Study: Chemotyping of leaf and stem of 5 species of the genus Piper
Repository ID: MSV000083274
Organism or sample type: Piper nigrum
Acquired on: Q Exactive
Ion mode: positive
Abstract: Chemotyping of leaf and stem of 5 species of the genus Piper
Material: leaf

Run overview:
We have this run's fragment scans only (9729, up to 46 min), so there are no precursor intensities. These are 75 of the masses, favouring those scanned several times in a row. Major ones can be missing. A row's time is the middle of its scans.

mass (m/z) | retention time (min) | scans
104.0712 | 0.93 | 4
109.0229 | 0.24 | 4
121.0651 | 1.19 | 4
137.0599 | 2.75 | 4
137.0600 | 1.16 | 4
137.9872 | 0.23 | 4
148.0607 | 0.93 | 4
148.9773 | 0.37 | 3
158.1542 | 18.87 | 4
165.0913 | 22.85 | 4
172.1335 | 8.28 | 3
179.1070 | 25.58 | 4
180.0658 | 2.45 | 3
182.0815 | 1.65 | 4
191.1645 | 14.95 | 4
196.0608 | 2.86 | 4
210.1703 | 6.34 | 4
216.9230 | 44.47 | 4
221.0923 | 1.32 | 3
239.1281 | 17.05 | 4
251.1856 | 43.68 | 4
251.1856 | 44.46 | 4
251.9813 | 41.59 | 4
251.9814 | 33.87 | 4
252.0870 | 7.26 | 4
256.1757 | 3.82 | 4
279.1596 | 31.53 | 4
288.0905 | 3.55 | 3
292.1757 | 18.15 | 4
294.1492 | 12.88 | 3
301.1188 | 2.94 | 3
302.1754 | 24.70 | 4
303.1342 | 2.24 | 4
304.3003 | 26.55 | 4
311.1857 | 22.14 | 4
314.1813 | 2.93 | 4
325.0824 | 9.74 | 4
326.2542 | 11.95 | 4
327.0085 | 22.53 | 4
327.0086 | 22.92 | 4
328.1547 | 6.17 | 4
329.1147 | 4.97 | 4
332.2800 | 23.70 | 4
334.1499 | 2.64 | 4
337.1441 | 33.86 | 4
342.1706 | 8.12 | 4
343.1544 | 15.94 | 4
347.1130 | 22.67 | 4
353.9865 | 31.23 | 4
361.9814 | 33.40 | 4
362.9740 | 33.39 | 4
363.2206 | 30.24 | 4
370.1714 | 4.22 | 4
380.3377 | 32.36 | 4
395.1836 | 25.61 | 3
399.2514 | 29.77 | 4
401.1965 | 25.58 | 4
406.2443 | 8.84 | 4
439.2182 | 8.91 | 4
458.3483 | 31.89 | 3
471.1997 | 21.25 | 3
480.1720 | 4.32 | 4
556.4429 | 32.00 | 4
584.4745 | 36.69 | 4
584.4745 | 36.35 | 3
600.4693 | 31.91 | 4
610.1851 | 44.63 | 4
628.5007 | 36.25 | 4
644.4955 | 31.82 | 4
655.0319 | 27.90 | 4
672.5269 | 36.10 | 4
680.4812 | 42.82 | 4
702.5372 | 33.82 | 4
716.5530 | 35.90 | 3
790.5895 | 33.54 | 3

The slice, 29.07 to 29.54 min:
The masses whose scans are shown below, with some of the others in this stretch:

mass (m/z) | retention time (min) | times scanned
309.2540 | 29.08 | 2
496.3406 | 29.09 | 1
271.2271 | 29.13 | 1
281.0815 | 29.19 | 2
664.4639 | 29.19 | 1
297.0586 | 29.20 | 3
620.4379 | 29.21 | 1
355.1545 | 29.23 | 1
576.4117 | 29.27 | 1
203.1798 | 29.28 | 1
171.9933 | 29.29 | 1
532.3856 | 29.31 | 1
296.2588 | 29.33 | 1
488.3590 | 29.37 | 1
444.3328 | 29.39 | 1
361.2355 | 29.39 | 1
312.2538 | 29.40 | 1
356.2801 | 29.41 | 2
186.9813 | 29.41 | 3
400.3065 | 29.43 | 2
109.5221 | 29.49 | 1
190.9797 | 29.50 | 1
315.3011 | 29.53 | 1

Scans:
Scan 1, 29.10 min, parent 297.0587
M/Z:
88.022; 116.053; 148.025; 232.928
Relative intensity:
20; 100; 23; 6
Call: Putatively Disulfiram (C10H20N2S4, [M+H]+): CCN(CC)C(=S)SSC(=S)N(CC)CC

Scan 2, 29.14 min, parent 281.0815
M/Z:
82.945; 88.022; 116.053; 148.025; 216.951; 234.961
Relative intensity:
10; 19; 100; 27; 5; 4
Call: Tentatively S-(diethylcarbamothioylsulfanyl) N,N-diethylcarbamothioate, CCN(CC)C(=O)SSC(=S)N(CC)CC or a related isomer (C10H20N2OS3, [M+H]+).
Fragment ions:
- 88.022: C3H6NS+
- 116.053: C5H10NS+
- 148.025: C5H10NS2+
Candidates for C10H20N2OS3 [M+H]+, with the chance of each:
- S-(diethylcarbamothioylsulfanyl) N,N-diethylcarbamothioate, CCN(CC)C(=O)SSC(=S)N(CC)CC (0.42)
- not listed (0.58)

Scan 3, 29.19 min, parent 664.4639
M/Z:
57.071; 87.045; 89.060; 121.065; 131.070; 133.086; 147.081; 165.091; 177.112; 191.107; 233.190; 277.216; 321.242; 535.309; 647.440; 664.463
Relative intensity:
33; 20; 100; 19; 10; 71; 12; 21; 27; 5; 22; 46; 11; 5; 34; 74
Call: Tentatively Oxtoxynol-10, CC(C)(C)CC(C)(C)c1ccc(OCCOCCOCCOCCOCCOCCOCCOCCOCCOCCO)cc1 (C34H62O11, [M+NH4]+).
Fragment ions:
- 57.071: C4H9+
- 87.045: C4H7O2+
- 89.060: C4H9O2+
- 121.065: C8H9O+
- 131.070: C6H11O3+
- 133.086: C6H13O3+
- 147.081: C10H11O+
- 165.091: C10H13O2+
- 177.112: C8H17O4+
- 191.107: C12H15O2+
- 233.190: C16H25O+
- 277.216: C18H29O2+
- 664.463: precursor
Candidates for C34H62O11 [M+NH4]+, with the chance of each:
- Oxtoxynol-10, CC(C)(C)CC(C)(C)c1ccc(OCCOCCOCCOCCOCCOCCOCCOCCOCCOCCO)cc1 (0.59)
- CCCCCCCCc1ccc(OCCOCCOCCOCCOCCOCCOCCOCCOCCOCCO)cc1 (0.06)
- CCCCCC(C)(C)c1ccc(OCCOCCOCCOCCOCCOCCOCCOCCOCCOCCO)cc1 (0.04)
- CC(C)(C)c1ccc(OCCOCCOCCOCCOCCOCCOCCOCCOCCOCCO)c(C(C)(C)C)c1 (0.03)
- not listed (0.28)

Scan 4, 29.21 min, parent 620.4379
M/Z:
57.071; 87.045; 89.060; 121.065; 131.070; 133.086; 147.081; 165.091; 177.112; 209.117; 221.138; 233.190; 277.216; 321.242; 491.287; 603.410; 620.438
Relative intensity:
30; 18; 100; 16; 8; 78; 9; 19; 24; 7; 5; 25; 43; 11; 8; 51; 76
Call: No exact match. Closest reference: Nonoxynol-9, CCCCCCCCCc1ccc(OCCOCCOCCOCCOCCOCCOCCOCCOCCO)cc1 ([M+NH4]+ 634.4525), shifted by -14.0157 (-CH2). Likely C32H58O10, observed as [M+NH4]+. Reads as one CH2 fewer (demethylated form or lower homolog). The link is tentative.
Fragment ions:
- 57.071: C4H9+
- 87.045: C4H7O2+
- 89.060: C4H9O2+
- 121.065: C8H9O+
- 131.070: C6H11O3+
- 133.086: C6H13O3+
- 147.081: C10H11O+
- 165.091: C10H13O2+
- 177.112: C8H17O4+
- 209.117: C12H17O3+
- 221.138: C10H21O5+
- 233.190: C16H25O+
- 277.216: C18H29O2+
- 491.287: C24H43O10+
- 603.410: C32H59O10+
- 620.438: precursor

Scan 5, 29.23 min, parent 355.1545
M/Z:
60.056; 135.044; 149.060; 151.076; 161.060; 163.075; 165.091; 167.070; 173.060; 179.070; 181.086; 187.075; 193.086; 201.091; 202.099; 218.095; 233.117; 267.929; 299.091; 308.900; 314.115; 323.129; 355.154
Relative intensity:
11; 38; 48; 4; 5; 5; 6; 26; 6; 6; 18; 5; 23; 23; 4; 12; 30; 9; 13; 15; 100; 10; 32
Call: Ion formula C21H23O5+; adduct and structure open.
Fragment ions:
- 135.044: C8H7O2+
- 149.060: C9H9O2+
- 151.076: C9H11O2+
- 161.060: C10H9O2+
- 163.075: C10H11O2+
- 165.091: C10H13O2+
- 167.070: C9H11O3+
- 173.060: C11H9O2+
- 179.070: C10H11O3+
- 181.086: C10H13O3+
- 187.075: C12H11O2+
- 193.086: C11H13O3+
- 201.091: C13H13O2+
- 218.095: C13H14O3+•
- 233.117: C14H17O3+
- 299.091: C17H15O5+
- 314.115: C18H18O5+•
- 323.129: C20H19O4+
- 355.154: precursor

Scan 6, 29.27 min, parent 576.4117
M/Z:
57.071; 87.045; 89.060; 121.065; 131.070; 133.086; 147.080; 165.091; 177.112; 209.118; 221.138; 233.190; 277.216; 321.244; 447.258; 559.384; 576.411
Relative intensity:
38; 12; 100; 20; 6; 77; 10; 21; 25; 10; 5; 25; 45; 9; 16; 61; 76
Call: Tentatively Anapoe-X-114, CC(C)(C)CC(C)(C)c1ccc(OCCOCCOCCOCCOCCOCCOCCOCCO)cc1 (C30H54O9, [M+NH4]+).
Fragment ions:
- 57.071: C4H9+
- 87.045: C4H7O2+
- 89.060: C4H9O2+
- 121.065: C8H9O+
- 131.070: C6H11O3+
- 133.086: C6H13O3+
- 147.080: C10H11O+
- 165.091: C10H13O2+
- 177.112: C8H17O4+
- 209.118: C12H17O3+
- 221.138: C10H21O5+
- 233.190: C16H25O+
- 277.216: C18H29O2+
- 559.384: C30H55O9+
- 576.411: precursor
Candidates for C30H54O9 [M+NH4]+, with the chance of each:
- Anapoe-X-114, CC(C)(C)CC(C)(C)c1ccc(OCCOCCOCCOCCOCCOCCOCCOCCO)cc1 (0.54)
- CCCCCCCCc1ccc(OCCOCCOCCOCCOCCOCCOCCOCCO)cc1 (0.11)
- not listed (0.35)

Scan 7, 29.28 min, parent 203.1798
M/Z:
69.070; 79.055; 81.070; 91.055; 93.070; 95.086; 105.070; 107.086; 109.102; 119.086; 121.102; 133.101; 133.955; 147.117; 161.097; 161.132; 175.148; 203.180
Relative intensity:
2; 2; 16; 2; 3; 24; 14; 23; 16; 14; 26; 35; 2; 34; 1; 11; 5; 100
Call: Ion formula C15H23+; adduct and structure open.
Fragment ions:
- 69.070: C5H9+
- 79.055: C6H7+
- 81.070: C6H9+
- 91.055: C7H7+
- 93.070: C7H9+
- 95.086: C7H11+
- 105.070: C8H9+
- 107.086: C8H11+
- 109.102: C8H13+
- 119.086: C9H11+
- 121.102: C9H13+
- 133.101: C10H13+
- 147.117: C11H15+
- 161.132: C12H17+
- 175.148: C13H19+
- 203.180: precursor

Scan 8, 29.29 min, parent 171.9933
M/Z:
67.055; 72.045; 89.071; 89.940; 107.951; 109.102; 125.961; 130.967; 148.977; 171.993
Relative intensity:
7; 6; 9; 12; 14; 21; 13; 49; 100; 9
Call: Reads as inorganic or metal-containing ion.

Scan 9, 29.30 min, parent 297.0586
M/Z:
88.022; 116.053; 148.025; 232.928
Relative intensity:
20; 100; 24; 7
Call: [M+H]+, C10H20N2S4, CCN(CC)C(=S)SSC(=S)N(CC)CC, Disulfiram [level 2]

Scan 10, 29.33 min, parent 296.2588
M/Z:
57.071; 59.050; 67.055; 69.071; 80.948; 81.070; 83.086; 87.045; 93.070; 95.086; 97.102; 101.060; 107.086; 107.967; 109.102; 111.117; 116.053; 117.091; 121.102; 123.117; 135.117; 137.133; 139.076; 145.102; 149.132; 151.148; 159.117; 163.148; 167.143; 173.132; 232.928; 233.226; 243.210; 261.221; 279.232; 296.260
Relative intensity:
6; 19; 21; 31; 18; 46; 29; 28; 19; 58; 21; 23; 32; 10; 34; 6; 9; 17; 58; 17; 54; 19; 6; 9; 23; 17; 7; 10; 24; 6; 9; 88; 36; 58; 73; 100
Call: Ion formula C18H34NO2+; adduct and structure open.
Fragment ions:
- 57.071: C4H9+
- 59.050: C3H7O+
- 67.055: C5H7+
- 69.071: C5H9+
- 81.070: C6H9+
- 83.086: C6H11+
- 87.045: C4H7O2+
- 93.070: C7H9+
- 95.086: C7H11+
- 97.102: C7H13+
- 101.060: C5H9O2+
- 107.086: C8H11+
- 109.102: C8H13+
- 111.117: C8H15+
- 117.091: C6H13O2+
- 121.102: C9H13+
- 123.117: C9H15+
- 135.117: C10H15+
- 137.133: C10H17+
- 139.076: C8H11O2+
- 145.102: C11H13+
- 149.132: C11H17+
- 151.148: C11H19+
- 159.117: C12H15+
- 163.148: C12H19+
- 167.143: C11H19O+
- 233.226: C17H29+
- 261.221: C18H29O+
- 279.232: C18H31O2+
- 296.260: precursor

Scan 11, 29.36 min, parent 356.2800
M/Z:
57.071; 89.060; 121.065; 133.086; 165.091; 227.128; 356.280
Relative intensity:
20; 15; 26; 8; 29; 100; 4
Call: Ion formula C20H38NO4+; adduct and structure open. Likely class: Benzene and substituted derivatives.
Fragment ions:
- 57.071: C4H9+
- 121.065: C8H9O+
- 165.091: C10H13O2+
- 227.128: C12H19O4+
- 356.280: precursor

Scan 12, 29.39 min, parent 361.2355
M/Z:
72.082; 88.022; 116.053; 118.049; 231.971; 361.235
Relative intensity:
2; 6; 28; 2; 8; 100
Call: Ion formula C20H34NaO4+; adduct and structure open. Another ion of the same compound would help confirm this.

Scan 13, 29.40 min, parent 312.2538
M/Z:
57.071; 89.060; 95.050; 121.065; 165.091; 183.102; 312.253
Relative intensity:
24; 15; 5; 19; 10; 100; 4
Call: Likely NP-40, CC(C)(C)CC(C)(C)c1ccc(OCCOCCO)cc1 (C18H30O3, [M+NH4]+).
Fragment ions:
- 57.071: C4H9+ (*C(C)(C)C)
- 95.050: C6H7O+
- 121.065: C8H9O+
- 165.091: C10H13O2+
- 183.102: C10H15O3+ (*c1ccc(OCCOCCO)cc1)
- 312.253: precursor
Candidates for C18H30O3 [M+NH4]+, with the chance of each:
- NP-40, CC(C)(C)CC(C)(C)c1ccc(OCCOCCO)cc1 (0.73)
- not listed (0.27)

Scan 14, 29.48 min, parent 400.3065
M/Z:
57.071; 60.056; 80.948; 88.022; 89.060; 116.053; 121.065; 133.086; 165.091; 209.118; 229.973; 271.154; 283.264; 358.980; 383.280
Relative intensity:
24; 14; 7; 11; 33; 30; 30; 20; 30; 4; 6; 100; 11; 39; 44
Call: Ion formula C22H42NO5+; adduct and structure open.
Fragment ions:
- 57.071: C4H9+
- 121.065: C8H9O+
- 165.091: C10H13O2+
- 209.118: C12H17O3+
- 271.154: C14H23O5+
- 283.264: C18H35O2+
- 383.280: C22H39O5+

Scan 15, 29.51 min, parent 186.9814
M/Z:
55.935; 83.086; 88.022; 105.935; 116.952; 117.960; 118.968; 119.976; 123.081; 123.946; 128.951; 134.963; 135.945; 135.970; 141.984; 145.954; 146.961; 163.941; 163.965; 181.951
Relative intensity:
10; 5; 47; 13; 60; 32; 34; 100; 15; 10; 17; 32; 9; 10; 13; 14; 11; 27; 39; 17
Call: Reads as inorganic or metal-containing ion.

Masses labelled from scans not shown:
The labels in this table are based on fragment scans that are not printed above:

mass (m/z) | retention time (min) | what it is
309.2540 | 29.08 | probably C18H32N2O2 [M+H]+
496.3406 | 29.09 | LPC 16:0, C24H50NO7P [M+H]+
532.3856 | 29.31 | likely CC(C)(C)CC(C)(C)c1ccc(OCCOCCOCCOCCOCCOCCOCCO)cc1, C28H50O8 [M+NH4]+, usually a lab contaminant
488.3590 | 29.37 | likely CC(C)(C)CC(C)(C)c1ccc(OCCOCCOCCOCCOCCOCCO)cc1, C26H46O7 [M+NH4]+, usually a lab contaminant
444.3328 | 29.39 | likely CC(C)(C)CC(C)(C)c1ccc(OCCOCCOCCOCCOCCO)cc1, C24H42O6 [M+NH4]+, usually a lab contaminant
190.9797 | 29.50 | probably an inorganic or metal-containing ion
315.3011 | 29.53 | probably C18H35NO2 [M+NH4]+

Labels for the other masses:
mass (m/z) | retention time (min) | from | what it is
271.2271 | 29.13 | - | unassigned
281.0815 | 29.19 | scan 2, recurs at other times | tentatively S-(diethylcarbamothioylsulfanyl) N,N-diethylcarbamothioate or an isomer, C10H20N2OS3 [M+H]+, usually a lab contaminant (perhaps background, or a peak's tail)
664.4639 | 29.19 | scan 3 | tentatively Oxtoxynol-10, C34H62O11 [M+NH4]+, usually a lab contaminant
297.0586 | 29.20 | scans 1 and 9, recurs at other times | putatively Disulfiram, C10H20N2S4 [M+H]+ (perhaps background, or a peak's tail)
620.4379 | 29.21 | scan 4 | probably C32H58O10 [M+NH4]+, in a PEG-type series, so probably a contaminant
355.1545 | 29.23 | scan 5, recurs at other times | C21H23O5+ (perhaps background, or a peak's tail)
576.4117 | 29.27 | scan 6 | tentatively Anapoe-X-114, C30H54O9 [M+NH4]+, usually a lab contaminant
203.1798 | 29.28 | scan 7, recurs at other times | C15H23+ (perhaps background, or a peak's tail)
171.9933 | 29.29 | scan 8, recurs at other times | probably an inorganic or metal-containing ion (perhaps background, or a peak's tail)
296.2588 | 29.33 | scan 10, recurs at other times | C18H34NO2+ (perhaps background, or a peak's tail)
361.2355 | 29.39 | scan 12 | probably C20H34NaO4+
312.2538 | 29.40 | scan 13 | likely NP-40, C18H30O3 [M+NH4]+, usually a lab contaminant
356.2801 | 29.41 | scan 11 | C20H38NO4+, in a PEG-type series, so probably a contaminant
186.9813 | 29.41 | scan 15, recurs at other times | probably an inorganic or metal-containing ion (perhaps background, or a peak's tail)
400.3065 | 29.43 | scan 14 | C22H42NO5+, in a PEG-type series, so probably a contaminant
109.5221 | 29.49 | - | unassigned